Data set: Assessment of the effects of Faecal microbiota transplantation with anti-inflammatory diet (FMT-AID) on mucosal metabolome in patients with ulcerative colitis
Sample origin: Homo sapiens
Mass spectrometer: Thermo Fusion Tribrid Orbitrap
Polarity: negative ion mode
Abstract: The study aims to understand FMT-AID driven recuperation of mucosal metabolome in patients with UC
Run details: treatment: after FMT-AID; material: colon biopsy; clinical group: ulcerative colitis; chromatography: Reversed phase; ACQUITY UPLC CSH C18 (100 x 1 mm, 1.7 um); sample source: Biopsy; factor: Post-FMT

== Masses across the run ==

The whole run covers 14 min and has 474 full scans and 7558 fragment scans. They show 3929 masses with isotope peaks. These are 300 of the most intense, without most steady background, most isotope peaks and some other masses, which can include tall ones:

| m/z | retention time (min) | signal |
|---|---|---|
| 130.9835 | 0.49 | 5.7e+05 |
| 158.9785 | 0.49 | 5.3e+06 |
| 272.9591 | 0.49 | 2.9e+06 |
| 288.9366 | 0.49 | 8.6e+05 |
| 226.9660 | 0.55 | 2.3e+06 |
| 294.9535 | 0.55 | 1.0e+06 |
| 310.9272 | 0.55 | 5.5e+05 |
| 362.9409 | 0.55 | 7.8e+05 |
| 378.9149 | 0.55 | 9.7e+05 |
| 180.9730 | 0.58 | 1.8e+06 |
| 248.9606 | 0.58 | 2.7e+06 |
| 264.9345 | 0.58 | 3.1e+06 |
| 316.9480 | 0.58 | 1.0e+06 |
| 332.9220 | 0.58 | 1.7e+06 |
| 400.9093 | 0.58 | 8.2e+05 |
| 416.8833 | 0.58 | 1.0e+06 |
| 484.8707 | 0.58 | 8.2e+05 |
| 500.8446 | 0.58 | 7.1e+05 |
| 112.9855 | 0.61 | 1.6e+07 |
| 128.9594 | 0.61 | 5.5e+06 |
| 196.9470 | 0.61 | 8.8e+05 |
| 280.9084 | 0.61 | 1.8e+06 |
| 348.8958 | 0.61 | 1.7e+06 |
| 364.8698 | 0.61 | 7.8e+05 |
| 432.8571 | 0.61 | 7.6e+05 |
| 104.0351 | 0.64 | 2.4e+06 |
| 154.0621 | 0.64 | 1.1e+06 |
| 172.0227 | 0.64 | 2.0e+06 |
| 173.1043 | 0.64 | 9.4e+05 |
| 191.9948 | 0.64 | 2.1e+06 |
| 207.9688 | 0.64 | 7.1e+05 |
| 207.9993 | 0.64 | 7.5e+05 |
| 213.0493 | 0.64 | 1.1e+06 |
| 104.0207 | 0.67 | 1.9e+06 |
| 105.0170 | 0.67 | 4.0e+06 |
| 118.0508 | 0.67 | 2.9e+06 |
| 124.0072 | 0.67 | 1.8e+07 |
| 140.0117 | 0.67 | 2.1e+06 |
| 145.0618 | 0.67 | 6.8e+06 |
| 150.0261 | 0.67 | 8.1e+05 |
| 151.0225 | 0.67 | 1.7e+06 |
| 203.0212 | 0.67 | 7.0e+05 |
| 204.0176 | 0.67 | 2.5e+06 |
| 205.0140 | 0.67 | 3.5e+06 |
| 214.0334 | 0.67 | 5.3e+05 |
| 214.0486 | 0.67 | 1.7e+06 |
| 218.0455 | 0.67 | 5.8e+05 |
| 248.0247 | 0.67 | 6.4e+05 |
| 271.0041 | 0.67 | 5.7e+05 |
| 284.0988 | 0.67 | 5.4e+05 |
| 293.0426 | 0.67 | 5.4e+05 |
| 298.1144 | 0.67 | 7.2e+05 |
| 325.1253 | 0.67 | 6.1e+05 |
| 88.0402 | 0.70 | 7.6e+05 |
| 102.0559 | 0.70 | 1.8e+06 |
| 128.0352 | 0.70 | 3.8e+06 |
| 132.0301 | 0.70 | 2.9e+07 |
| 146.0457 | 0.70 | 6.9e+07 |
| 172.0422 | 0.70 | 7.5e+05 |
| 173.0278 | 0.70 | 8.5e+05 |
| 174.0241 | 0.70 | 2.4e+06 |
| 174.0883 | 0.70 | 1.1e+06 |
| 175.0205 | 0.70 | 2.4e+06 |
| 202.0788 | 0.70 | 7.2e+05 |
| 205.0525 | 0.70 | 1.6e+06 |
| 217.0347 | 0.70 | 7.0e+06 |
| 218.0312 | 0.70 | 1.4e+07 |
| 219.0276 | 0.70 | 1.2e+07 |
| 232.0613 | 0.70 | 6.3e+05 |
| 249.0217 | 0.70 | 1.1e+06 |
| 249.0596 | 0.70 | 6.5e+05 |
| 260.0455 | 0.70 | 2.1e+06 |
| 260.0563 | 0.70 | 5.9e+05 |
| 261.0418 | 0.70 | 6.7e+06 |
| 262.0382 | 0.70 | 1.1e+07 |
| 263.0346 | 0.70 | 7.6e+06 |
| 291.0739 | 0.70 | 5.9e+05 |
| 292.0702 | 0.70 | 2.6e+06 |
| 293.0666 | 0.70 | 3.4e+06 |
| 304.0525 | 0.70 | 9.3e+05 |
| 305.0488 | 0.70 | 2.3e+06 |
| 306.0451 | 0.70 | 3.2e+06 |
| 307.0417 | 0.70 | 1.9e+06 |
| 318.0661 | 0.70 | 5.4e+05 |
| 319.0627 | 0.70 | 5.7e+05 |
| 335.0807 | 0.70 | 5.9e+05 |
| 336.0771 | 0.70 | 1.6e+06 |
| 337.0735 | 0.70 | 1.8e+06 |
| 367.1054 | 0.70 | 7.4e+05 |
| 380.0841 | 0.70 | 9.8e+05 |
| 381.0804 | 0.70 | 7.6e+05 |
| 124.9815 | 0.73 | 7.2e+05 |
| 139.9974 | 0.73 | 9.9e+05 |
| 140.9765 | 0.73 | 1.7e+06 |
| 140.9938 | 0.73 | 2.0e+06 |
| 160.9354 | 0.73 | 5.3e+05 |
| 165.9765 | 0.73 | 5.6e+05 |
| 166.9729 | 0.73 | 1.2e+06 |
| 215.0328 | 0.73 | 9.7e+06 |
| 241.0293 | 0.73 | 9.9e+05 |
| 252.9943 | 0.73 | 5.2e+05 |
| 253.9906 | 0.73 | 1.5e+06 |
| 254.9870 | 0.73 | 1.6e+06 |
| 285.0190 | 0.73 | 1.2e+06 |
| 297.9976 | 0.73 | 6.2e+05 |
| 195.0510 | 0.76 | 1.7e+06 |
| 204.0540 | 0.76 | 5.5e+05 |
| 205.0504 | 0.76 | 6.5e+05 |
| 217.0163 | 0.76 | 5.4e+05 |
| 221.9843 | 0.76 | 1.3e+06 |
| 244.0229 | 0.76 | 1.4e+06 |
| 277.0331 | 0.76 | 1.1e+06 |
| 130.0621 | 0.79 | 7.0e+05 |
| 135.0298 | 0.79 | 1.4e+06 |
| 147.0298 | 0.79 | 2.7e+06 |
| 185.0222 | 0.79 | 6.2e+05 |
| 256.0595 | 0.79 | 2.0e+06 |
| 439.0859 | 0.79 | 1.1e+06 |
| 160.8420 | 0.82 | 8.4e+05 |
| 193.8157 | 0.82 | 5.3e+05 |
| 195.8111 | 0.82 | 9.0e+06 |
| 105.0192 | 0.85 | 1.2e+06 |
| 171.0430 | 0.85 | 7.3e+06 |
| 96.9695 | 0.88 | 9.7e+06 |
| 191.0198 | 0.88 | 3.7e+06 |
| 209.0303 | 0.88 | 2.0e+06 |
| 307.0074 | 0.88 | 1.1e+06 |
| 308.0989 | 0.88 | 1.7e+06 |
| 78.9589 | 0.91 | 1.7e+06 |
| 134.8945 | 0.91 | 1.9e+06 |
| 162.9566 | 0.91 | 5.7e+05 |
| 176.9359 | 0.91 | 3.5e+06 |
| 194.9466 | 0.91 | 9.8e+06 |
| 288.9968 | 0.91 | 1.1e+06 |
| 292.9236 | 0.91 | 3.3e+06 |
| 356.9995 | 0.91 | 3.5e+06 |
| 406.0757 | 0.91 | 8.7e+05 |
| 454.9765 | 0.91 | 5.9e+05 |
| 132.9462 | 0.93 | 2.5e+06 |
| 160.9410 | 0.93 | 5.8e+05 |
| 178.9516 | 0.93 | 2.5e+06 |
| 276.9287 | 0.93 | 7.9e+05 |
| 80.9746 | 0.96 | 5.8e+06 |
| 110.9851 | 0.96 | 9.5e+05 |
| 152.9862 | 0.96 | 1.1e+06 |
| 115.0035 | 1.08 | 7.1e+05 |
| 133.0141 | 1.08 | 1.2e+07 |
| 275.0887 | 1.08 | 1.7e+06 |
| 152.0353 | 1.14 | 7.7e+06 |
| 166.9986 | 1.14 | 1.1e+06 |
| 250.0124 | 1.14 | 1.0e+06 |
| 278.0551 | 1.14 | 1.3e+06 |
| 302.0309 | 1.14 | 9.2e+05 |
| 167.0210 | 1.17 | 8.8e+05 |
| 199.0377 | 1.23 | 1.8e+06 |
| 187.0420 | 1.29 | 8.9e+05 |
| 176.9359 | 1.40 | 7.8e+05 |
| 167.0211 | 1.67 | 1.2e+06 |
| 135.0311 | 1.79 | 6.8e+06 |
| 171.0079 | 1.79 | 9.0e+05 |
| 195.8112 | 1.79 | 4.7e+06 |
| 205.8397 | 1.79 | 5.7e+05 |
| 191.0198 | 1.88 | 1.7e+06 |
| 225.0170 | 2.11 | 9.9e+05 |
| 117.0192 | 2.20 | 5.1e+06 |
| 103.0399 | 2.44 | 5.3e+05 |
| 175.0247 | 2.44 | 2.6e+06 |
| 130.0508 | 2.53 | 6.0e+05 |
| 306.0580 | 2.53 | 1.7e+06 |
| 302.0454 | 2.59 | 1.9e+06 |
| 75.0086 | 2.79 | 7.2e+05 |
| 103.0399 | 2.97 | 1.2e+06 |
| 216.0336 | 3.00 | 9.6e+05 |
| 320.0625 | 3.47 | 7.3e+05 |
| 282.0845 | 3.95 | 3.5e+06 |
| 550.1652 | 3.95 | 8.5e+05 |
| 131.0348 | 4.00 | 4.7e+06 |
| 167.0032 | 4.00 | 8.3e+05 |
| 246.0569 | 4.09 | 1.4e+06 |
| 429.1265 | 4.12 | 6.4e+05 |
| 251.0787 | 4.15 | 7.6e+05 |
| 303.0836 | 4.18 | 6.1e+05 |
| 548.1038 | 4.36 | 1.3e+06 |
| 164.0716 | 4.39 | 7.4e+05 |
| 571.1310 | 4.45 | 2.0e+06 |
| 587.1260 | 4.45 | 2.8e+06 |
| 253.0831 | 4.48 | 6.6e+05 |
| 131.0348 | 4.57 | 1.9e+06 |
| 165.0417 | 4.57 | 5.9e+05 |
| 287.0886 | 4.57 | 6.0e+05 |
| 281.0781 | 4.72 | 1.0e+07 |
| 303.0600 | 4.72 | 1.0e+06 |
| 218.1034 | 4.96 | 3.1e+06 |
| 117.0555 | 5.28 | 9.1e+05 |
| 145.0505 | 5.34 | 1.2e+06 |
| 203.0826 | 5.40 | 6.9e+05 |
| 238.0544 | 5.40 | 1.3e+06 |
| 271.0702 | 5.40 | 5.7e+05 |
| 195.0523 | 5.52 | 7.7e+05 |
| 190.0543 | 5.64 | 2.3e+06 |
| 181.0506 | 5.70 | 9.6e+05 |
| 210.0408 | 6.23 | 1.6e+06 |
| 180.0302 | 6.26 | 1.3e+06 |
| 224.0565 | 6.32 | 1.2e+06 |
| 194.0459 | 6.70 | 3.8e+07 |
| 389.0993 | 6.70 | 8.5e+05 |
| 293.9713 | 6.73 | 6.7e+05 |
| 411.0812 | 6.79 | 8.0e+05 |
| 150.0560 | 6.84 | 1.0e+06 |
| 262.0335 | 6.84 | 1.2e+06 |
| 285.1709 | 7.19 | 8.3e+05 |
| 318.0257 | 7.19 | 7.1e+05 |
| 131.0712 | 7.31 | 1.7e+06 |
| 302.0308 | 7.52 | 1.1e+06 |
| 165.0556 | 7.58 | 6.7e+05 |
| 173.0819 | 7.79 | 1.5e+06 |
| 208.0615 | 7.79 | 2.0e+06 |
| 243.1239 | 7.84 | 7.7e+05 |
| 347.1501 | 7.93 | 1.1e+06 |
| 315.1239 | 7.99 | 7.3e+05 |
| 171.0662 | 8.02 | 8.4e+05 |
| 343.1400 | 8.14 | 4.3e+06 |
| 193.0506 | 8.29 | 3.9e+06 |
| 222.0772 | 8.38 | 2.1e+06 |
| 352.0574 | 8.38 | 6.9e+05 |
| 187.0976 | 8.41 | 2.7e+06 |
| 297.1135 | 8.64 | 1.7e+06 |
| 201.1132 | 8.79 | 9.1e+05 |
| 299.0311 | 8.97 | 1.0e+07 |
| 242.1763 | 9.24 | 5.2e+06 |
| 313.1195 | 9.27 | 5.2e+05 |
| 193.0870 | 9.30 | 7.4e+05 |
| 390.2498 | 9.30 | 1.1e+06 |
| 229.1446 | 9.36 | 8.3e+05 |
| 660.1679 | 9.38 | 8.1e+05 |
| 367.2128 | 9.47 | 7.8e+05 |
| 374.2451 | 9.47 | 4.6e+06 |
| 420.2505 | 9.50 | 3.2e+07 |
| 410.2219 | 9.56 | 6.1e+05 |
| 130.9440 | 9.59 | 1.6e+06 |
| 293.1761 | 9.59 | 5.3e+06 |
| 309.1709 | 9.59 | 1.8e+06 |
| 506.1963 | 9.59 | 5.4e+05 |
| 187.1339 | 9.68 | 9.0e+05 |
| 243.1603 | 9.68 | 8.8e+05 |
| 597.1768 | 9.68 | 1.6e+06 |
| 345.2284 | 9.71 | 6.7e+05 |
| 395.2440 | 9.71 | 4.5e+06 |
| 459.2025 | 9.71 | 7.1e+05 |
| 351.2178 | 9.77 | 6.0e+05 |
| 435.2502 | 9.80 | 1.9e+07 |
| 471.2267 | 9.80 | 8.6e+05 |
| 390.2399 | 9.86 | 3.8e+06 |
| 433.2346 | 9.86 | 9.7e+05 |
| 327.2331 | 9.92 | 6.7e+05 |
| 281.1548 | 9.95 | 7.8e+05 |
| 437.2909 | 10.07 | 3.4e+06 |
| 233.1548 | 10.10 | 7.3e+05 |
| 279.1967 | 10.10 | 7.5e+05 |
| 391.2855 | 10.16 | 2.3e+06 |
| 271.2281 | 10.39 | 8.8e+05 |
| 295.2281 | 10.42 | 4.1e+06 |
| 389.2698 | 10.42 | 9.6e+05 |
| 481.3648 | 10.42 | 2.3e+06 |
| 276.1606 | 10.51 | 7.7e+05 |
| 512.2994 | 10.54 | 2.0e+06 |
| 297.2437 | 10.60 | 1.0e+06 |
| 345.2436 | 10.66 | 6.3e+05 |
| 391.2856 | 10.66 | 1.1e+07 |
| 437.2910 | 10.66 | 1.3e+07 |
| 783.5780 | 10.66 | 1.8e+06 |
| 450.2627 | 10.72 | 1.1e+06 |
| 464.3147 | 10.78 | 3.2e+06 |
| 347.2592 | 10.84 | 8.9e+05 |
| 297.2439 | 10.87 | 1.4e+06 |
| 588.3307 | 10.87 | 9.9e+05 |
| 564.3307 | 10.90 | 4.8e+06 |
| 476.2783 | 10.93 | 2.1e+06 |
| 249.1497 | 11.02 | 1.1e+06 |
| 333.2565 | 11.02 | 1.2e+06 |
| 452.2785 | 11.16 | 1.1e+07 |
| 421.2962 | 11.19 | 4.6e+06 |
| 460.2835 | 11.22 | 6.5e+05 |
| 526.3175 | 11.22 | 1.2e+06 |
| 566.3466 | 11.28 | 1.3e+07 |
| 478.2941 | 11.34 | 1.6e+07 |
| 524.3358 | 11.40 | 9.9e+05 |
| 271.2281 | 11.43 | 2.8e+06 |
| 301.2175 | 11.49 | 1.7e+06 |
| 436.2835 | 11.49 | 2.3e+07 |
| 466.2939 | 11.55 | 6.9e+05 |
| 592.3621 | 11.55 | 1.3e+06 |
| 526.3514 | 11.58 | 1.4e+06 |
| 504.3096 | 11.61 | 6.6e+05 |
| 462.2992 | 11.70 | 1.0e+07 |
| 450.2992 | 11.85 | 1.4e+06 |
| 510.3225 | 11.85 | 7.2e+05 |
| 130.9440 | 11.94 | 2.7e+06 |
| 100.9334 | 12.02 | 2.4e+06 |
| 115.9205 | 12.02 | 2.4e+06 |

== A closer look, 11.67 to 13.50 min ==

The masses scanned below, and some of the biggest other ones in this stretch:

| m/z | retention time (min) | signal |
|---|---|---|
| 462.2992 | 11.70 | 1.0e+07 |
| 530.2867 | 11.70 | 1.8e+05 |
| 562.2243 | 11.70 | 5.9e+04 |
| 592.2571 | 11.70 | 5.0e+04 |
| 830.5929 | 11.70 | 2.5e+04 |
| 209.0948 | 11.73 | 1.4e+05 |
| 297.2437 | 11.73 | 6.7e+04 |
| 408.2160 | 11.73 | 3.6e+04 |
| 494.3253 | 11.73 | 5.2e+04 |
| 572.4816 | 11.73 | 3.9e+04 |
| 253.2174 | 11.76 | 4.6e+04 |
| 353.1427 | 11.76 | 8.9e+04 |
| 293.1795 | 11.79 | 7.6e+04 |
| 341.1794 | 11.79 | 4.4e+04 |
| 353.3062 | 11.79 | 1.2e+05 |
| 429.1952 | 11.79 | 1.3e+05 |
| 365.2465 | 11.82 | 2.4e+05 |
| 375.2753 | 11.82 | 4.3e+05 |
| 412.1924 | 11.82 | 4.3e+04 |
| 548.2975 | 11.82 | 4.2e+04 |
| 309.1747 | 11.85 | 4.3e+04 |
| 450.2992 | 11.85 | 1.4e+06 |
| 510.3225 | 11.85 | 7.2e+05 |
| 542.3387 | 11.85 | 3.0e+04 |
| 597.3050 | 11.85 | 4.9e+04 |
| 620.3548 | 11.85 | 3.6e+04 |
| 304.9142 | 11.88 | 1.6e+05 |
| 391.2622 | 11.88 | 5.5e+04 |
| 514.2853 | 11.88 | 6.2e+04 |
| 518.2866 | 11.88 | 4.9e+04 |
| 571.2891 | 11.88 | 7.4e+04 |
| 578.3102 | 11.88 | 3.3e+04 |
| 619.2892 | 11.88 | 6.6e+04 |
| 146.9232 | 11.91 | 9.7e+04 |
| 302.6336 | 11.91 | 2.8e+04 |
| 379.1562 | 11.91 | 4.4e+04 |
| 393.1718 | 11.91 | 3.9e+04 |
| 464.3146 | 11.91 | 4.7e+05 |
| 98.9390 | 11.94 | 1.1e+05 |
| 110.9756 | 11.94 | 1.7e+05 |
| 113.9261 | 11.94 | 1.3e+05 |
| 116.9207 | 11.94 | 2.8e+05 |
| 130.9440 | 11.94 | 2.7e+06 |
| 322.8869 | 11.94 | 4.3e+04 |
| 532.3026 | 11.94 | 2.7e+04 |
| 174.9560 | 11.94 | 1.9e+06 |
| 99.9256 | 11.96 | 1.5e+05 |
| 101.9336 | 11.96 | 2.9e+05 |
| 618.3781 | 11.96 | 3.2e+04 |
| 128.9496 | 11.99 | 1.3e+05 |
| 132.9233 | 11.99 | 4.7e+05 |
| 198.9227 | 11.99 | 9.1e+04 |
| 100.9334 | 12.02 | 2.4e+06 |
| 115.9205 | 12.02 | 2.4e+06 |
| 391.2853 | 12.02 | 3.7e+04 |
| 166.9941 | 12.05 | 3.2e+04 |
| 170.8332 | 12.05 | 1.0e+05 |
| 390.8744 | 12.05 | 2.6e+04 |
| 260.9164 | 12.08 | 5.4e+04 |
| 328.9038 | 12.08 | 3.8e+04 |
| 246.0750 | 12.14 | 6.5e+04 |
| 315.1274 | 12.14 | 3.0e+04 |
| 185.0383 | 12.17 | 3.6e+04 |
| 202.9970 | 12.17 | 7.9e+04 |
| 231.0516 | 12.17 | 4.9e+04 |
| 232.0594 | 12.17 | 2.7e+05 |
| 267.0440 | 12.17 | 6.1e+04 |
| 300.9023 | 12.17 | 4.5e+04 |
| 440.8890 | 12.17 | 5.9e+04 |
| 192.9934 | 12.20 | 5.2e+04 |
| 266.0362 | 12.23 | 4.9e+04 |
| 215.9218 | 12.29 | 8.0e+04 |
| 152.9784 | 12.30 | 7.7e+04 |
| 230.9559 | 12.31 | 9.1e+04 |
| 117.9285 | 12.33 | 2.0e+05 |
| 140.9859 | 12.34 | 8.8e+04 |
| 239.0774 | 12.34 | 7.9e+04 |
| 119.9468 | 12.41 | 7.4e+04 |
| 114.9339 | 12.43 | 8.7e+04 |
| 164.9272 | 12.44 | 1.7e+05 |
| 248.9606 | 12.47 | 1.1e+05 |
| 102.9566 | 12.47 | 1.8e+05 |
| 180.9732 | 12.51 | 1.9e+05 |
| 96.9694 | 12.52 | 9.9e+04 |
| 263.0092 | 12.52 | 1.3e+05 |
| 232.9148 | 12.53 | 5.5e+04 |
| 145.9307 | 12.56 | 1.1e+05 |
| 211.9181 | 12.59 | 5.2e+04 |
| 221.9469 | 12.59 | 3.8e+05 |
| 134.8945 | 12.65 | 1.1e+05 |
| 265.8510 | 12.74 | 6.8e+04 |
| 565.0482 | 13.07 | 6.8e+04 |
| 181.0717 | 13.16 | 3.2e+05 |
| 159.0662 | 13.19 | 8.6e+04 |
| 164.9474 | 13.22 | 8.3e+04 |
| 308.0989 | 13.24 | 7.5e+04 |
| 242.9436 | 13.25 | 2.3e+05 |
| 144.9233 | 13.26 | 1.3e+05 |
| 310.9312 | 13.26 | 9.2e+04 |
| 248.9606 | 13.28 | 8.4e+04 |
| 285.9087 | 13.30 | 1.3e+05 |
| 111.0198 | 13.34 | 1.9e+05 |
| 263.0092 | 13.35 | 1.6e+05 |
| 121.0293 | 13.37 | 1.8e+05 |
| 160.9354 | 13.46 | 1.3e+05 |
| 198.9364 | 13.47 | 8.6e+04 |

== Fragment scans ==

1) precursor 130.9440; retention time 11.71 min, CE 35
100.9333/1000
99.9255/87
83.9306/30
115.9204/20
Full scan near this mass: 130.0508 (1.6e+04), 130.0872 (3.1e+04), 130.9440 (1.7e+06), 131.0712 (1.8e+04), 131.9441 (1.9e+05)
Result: Likely inorganic or metal-containing ion.

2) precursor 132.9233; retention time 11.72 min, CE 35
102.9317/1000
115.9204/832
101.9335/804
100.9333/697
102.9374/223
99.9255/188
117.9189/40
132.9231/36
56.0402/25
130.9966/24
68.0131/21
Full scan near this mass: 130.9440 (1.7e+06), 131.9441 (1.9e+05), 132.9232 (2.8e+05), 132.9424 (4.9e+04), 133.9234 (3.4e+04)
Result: Likely inorganic or metal-containing ion.

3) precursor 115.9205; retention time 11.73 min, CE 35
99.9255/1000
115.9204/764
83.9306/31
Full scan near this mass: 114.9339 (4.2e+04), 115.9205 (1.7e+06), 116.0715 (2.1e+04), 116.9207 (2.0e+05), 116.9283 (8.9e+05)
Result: Likely inorganic or metal-containing ion. A better scan would help confirm this.

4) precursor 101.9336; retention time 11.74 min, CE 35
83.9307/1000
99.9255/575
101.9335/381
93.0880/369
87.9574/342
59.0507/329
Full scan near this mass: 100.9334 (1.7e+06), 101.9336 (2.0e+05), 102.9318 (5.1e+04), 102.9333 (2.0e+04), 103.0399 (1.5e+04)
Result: Likely inorganic or metal-containing ion.

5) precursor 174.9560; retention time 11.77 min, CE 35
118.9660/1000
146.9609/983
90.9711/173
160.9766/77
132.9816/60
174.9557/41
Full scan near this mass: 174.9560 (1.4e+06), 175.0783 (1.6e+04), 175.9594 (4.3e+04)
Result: Reads as calcium adduct ion (CaC3H3O6-).

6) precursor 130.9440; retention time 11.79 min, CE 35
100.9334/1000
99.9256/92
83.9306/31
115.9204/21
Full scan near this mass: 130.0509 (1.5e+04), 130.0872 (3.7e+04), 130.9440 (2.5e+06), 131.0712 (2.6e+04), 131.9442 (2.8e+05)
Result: Likely inorganic or metal-containing ion.

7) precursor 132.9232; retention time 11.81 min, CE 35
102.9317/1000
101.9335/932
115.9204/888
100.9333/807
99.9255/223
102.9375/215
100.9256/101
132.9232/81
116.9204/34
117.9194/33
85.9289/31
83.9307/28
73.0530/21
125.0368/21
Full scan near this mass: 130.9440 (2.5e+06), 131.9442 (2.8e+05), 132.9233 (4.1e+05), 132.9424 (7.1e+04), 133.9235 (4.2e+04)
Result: Likely inorganic or metal-containing ion.

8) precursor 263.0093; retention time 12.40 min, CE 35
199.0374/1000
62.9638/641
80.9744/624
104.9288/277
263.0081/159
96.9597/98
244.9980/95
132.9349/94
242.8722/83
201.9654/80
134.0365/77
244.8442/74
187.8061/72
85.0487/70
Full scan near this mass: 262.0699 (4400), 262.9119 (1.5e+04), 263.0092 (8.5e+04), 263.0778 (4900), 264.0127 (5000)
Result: Best ion formula, uncertain: C5H13O8P2-.

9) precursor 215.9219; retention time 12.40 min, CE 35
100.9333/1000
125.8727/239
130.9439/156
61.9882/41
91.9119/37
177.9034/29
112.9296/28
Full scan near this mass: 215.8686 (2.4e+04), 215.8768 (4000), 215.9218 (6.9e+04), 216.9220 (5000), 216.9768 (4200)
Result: Likely inorganic or metal-containing ion.

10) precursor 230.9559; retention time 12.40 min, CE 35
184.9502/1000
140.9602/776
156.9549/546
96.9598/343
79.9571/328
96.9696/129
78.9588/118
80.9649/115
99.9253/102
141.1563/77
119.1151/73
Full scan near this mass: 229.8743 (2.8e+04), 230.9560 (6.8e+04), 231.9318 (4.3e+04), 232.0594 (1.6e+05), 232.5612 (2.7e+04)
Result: Likely inorganic or metal-containing ion.

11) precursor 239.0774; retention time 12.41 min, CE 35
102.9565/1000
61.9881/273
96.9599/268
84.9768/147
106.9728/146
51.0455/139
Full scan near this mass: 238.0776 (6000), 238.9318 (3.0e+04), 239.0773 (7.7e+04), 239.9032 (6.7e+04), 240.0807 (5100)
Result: Likely inorganic or metal-containing ion.

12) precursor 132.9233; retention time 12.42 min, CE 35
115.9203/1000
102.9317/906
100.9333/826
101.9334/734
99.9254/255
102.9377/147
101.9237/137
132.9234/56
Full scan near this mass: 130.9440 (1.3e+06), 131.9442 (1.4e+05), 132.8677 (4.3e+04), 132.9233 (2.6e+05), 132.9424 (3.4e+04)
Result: Likely inorganic or metal-containing ion.

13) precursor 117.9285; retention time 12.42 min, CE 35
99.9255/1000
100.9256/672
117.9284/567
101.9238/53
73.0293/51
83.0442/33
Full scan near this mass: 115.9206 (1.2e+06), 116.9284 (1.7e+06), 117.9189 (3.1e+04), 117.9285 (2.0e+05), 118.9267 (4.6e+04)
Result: Likely inorganic or metal-containing ion.

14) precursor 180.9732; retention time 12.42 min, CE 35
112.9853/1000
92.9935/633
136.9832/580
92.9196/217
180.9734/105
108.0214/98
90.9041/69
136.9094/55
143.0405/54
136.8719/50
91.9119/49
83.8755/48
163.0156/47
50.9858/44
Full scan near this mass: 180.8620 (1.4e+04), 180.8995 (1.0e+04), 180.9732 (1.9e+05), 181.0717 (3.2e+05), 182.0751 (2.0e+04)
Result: [M-H+HCOONa]- of C2HF3O2; best candidate, uncertain: Trifluoroacetic acid, O=C(O)C(F)(F)F. Another ion of the same compound would help confirm this. The spectrum may be mixed.
Assigned peaks: 50.9858: CNaO- loss of C2HF3O3 | 112.9853: C2F3O2- loss of CHNaO2 | 136.9832: C2HF3NaO2- loss of CO2 | 180.9734: precursor

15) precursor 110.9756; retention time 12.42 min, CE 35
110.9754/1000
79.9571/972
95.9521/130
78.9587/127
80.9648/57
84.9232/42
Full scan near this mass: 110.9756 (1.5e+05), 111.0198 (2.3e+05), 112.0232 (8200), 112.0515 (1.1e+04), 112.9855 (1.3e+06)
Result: Reads as magnesium adduct ion (MgC3H3OS-). The spectrum may be mixed.

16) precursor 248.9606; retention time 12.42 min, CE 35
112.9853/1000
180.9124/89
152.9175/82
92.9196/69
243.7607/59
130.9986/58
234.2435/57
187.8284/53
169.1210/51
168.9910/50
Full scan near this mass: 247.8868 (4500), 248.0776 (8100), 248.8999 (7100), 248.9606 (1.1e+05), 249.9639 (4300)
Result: Likely inorganic or metal-containing ion. A better scan would help confirm this.

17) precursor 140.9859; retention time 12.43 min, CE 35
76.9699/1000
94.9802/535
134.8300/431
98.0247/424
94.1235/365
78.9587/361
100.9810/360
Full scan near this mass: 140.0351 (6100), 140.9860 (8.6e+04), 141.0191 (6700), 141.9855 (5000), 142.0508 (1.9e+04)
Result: Likely inorganic or metal-containing ion. A better scan would help confirm this.

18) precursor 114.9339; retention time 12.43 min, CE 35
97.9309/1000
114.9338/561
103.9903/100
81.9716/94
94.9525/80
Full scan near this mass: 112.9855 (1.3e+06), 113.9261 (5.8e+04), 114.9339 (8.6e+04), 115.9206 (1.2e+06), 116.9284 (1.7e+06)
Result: Likely inorganic or metal-containing ion.

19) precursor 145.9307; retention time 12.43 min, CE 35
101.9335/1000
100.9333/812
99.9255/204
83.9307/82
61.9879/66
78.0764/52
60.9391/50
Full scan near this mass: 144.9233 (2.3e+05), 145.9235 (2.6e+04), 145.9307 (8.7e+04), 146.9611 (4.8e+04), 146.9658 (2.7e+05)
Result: Likely inorganic or metal-containing ion.

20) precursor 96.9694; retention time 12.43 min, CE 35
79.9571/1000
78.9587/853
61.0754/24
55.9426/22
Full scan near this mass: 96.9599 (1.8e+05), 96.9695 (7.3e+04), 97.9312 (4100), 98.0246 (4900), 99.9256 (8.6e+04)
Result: Likely inorganic or metal-containing ion. The spectrum may be mixed.

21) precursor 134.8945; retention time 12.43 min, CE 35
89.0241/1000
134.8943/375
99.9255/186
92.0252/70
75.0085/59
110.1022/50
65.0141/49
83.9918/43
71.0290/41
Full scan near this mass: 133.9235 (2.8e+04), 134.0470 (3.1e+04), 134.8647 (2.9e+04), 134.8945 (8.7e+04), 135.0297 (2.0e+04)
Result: Likely inorganic or metal-containing ion. A better scan would help confirm this. The spectrum may be mixed.

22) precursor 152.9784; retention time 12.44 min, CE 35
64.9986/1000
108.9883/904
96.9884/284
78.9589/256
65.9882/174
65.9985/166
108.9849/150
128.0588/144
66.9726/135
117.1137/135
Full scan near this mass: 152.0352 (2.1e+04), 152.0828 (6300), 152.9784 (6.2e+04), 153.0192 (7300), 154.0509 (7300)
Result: Likely inorganic or metal-containing ion. A better scan would help confirm this.

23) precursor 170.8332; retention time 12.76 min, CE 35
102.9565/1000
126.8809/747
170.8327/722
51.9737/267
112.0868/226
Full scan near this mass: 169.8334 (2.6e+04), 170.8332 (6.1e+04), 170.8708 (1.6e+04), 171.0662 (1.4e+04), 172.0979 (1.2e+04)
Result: Likely inorganic or metal-containing ion.

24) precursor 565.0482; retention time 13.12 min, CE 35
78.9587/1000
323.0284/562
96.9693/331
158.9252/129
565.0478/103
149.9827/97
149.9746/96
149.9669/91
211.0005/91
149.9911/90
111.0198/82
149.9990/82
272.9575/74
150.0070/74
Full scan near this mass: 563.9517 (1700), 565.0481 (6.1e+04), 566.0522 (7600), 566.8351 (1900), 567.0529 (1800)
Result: Ion C15H23N2O17P2-, likely [M-H]- of C15H24N2O17P2; structure open.
Assigned peaks: 78.9587: O3P- | 96.9693: H2O4P- | 111.0198: C4H3N2O2- | 211.0005: C5H8O7P- | 323.0284: C9H12N2O9P- | 565.0478: precursor

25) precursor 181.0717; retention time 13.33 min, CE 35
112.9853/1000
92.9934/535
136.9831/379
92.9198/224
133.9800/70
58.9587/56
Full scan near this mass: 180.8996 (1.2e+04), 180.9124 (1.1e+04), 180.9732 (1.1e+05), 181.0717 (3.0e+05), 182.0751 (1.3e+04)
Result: Best ion formula, uncertain: C6H13O6-. Much of the strong signal is not assigned to this ion.

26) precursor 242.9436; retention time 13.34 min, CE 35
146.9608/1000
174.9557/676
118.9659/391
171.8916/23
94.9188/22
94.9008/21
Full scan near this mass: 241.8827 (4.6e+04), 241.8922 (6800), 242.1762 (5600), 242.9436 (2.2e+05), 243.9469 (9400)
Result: Likely inorganic or metal-containing ion. A better scan would help confirm this.

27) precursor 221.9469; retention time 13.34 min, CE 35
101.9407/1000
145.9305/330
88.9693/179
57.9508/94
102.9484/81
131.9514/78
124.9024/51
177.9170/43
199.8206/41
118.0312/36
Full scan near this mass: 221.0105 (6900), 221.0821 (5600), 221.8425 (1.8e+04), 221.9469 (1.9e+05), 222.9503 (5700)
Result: Likely inorganic or metal-containing ion.

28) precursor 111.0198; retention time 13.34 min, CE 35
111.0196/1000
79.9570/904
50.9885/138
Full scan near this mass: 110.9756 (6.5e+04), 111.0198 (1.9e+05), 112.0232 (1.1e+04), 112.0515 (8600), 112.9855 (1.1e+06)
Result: Likely inorganic or metal-containing ion. A better scan would help confirm this.

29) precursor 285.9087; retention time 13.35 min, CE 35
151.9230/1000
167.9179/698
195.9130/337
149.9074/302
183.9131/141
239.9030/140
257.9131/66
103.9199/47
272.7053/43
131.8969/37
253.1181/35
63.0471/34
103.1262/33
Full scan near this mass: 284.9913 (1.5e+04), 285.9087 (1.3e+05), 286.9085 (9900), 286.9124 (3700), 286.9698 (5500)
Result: Likely inorganic or metal-containing ion.

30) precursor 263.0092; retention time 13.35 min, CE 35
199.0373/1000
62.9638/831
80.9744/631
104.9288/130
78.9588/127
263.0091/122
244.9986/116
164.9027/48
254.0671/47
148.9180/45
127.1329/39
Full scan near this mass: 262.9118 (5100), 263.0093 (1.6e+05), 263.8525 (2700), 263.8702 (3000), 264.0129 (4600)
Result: Best ion formula, uncertain: C5H13O8P2-.
Assigned peaks: 78.9588: O3P- loss of C5H13O5P | 80.9744: H2O3P- loss of C5H11O5P | 244.9986: C5H11O7P2- loss of H2O | 263.0091: precursor

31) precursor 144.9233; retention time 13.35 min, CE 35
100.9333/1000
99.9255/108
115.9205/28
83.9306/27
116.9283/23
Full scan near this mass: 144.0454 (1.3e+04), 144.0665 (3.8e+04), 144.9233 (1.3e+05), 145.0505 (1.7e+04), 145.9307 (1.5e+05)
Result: Likely inorganic or metal-containing ion.

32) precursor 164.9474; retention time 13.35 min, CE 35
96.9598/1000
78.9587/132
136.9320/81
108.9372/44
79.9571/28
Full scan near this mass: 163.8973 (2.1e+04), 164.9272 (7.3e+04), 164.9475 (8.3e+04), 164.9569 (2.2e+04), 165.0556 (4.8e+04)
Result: Likely inorganic or metal-containing ion. The spectrum may be mixed.

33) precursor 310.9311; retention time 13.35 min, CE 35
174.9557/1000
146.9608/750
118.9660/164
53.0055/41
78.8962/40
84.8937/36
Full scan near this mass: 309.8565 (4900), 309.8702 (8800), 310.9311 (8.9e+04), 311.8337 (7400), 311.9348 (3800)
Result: Likely inorganic or metal-containing ion.

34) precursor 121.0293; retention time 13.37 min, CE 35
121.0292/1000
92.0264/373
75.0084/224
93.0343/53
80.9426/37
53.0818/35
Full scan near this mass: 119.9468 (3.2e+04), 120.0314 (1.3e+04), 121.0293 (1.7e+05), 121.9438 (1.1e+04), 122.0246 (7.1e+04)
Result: [M-H]- of C7H6O2; a weak lead is 4-hydroxybenzaldehyde, O=Cc1ccc(O)cc1 or something close to it. Class: Organooxygen compounds.
Ranked candidates for C7H6O2 [M-H]-: 4-hydroxybenzaldehyde, O=Cc1ccc(O)cc1, p=0.32 | 3-Hydroxybenzaldehyde, O=Cc1cccc(O)c1, p=0.18 | 3-(hydroxymethylidene)cyclopenta-1,4-diene-1-carbaldehyde, O=CC1=CC(=CO)C=C1, p=0.04 | something else, p=0.46
Assigned peaks: 92.0264: C6H4O-• | 93.0343: C6H5O- loss of CO | 121.0292: precursor

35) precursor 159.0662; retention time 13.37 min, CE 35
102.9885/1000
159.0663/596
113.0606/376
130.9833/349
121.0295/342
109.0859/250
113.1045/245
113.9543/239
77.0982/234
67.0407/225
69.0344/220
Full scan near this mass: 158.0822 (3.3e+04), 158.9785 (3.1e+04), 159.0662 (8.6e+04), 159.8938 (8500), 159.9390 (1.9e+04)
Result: Best ion formula, uncertain: C7H11O4-. Much of the strong signal is not assigned to this ion.

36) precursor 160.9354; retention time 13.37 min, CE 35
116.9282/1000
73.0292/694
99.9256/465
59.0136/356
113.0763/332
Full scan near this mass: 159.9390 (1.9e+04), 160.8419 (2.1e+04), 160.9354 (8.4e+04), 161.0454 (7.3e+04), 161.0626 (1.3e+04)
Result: Reads as iron adduct ion (FeCH3N3OS-). A better scan would help confirm this. The spectrum may be mixed.

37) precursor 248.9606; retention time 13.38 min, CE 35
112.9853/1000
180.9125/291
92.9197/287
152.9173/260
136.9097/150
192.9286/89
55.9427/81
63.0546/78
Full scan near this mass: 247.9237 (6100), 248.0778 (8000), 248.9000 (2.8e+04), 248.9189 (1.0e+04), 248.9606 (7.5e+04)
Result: Likely inorganic or metal-containing ion. A better scan would help confirm this.

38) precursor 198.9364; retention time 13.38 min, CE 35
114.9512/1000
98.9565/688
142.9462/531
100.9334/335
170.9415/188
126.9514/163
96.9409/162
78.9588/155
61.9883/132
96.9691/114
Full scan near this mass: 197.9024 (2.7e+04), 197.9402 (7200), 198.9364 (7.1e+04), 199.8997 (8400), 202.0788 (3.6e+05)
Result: Likely inorganic or metal-containing ion.

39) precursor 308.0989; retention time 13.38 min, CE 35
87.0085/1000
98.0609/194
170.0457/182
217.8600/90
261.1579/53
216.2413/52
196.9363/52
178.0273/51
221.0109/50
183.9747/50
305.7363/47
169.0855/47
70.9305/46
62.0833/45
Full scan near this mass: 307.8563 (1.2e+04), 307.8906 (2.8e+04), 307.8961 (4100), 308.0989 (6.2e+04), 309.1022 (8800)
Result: Likely N-acetylneuraminate, CC(=O)NC1C(O)CC(O)(C(=O)O)OC1C(O)C(O)CO (C11H19NO9, [M-H]-). A better scan would help confirm this.
Ranked candidates for C11H19NO9 [M-H]-: N-acetylneuraminate, CC(=O)NC1C(O)CC(O)(C(=O)O)OC1C(O)C(O)CO, p=0.75 | Aceneuramic acid, CC(=O)NC(C(O)CC(=O)C(=O)O)C(O)C(O)C(O)CO, p=0.07 | something else, p=0.18
Assigned peaks: 87.0085: C3H3O3- | 98.0609: C5H8NO- | 170.0457: C7H8NO4- loss of C4H10O5

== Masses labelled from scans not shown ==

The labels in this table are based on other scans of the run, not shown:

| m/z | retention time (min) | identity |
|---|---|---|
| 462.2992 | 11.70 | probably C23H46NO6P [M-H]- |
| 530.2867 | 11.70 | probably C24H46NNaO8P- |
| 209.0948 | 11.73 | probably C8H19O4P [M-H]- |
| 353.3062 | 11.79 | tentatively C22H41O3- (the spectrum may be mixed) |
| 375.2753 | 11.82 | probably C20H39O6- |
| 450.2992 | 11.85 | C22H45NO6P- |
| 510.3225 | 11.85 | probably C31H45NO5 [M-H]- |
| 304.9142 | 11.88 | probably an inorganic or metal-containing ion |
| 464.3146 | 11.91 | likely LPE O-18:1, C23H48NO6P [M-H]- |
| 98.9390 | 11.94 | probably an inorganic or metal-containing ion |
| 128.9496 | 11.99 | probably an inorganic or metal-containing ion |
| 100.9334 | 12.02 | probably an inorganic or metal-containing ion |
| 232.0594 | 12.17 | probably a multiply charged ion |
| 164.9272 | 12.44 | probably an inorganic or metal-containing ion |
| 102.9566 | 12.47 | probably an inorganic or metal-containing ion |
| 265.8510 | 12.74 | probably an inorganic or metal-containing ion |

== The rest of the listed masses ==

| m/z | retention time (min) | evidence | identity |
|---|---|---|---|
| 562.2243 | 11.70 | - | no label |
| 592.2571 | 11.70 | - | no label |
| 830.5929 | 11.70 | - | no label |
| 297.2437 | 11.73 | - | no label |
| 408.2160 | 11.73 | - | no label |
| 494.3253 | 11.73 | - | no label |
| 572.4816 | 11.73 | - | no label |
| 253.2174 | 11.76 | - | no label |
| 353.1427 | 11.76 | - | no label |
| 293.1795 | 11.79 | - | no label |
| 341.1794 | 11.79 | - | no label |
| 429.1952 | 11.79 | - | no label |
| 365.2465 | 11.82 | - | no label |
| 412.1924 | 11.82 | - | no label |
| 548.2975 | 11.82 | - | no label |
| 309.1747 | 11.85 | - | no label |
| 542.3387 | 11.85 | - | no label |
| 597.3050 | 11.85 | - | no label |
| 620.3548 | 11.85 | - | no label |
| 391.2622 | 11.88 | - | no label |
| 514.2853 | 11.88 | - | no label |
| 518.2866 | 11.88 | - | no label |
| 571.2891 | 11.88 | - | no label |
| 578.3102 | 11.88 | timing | probably [M-H+HCOONa]- of the molecule that gives 510.3225 (C31H45NO5) |
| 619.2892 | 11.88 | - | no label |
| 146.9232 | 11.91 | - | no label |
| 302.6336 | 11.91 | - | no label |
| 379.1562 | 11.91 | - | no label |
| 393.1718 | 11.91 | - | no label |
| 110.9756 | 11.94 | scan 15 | probably a magnesium adduct ion |
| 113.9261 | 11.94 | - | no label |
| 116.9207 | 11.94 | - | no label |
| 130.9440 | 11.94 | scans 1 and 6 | probably an inorganic or metal-containing ion |
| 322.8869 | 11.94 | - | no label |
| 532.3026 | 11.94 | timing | probably [M-H+HCOONa]- of the molecule that gives 464.3146 (likely LPE O-18:1) |
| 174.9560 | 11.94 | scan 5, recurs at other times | probably a calcium adduct ion (perhaps background, or a peak's tail) |
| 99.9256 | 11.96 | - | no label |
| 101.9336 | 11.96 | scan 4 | probably an inorganic or metal-containing ion |
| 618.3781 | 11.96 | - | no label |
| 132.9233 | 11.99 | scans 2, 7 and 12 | probably an inorganic or metal-containing ion |
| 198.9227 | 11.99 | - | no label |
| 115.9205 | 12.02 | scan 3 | probably an inorganic or metal-containing ion |
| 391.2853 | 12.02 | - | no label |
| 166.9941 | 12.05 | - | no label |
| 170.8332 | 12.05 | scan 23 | probably an inorganic or metal-containing ion |
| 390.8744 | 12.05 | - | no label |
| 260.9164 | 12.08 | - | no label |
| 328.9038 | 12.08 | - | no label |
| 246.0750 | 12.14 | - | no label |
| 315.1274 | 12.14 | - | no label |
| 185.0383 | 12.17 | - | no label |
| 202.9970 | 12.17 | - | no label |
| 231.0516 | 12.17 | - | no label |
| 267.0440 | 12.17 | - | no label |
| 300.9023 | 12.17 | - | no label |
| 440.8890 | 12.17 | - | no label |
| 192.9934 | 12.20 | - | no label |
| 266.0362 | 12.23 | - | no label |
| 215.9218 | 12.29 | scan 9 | probably an inorganic or metal-containing ion |
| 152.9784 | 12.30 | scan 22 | probably an inorganic or metal-containing ion |
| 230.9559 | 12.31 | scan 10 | probably an inorganic or metal-containing ion |
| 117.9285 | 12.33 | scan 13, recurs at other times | probably an inorganic or metal-containing ion (perhaps background, or a peak's tail) |
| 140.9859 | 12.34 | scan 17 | probably an inorganic or metal-containing ion |
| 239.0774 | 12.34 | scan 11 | probably an inorganic or metal-containing ion |
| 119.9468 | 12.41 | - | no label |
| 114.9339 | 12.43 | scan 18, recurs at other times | probably an inorganic or metal-containing ion (perhaps background, or a peak's tail) |
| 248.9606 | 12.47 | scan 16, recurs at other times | probably an inorganic or metal-containing ion (perhaps background, or a peak's tail) |
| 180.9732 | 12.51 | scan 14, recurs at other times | tentatively Trifluoroacetic acid, C2HF3O2 [M-H+HCOONa]- (the spectrum may be mixed), usually a lab contaminant (perhaps background, or a peak's tail) |
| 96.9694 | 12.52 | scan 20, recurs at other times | probably an inorganic or metal-containing ion (perhaps background, or a peak's tail) |
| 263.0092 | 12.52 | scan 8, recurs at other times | tentatively C5H13O8P2- (perhaps background, or a peak's tail) |
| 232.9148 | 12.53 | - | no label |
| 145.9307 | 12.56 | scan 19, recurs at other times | probably an inorganic or metal-containing ion (perhaps background, or a peak's tail) |
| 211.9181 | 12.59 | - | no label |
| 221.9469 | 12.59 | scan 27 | probably an inorganic or metal-containing ion |
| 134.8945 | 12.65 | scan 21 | probably an inorganic or metal-containing ion |
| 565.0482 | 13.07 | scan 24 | probably C15H24N2O17P2 [M-H]- |
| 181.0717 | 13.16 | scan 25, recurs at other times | tentatively C6H13O6- (the spectrum may be mixed) (perhaps background, or a peak's tail) |
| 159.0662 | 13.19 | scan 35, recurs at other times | tentatively C7H11O4- (the spectrum may be mixed) (perhaps background, or a peak's tail) |
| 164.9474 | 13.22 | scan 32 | probably an inorganic or metal-containing ion |
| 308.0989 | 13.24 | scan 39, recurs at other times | likely N-acetylneuraminate, C11H19NO9 [M-H]- (perhaps background, or a peak's tail) |
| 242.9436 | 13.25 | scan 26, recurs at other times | probably an inorganic or metal-containing ion (perhaps background, or a peak's tail) |
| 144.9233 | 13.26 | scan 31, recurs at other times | probably an inorganic or metal-containing ion (perhaps background, or a peak's tail) |
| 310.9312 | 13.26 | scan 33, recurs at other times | probably an inorganic or metal-containing ion (perhaps background, or a peak's tail) |
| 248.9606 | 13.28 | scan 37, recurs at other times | probably an inorganic or metal-containing ion (perhaps background, or a peak's tail) |
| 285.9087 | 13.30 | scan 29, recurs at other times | probably an inorganic or metal-containing ion (perhaps background, or a peak's tail) |
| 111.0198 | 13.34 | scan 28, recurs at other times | probably an inorganic or metal-containing ion (perhaps background, or a peak's tail) |
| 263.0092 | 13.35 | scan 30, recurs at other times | tentatively C5H13O8P2- (perhaps background, or a peak's tail) |
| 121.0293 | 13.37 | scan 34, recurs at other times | tentatively 4-hydroxybenzaldehyde or an isomer, C7H6O2 [M-H]- (perhaps background, or a peak's tail) |
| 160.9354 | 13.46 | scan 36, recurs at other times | probably an iron adduct ion (perhaps background, or a peak's tail) |
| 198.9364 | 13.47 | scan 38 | probably an inorganic or metal-containing ion |

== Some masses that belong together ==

- At 11.85 min, 2 masses probably come from one molecule, C31H45NO5: 510.3225 [M-H]- and 578.3102 [M-H+HCOONa]-.
- At 11.91 min, 2 masses probably come from one molecule, likely LPE O-18:1 (C23H48NO6P): 464.3146 [M-H]- and 532.3026 [M-H+HCOONa]-.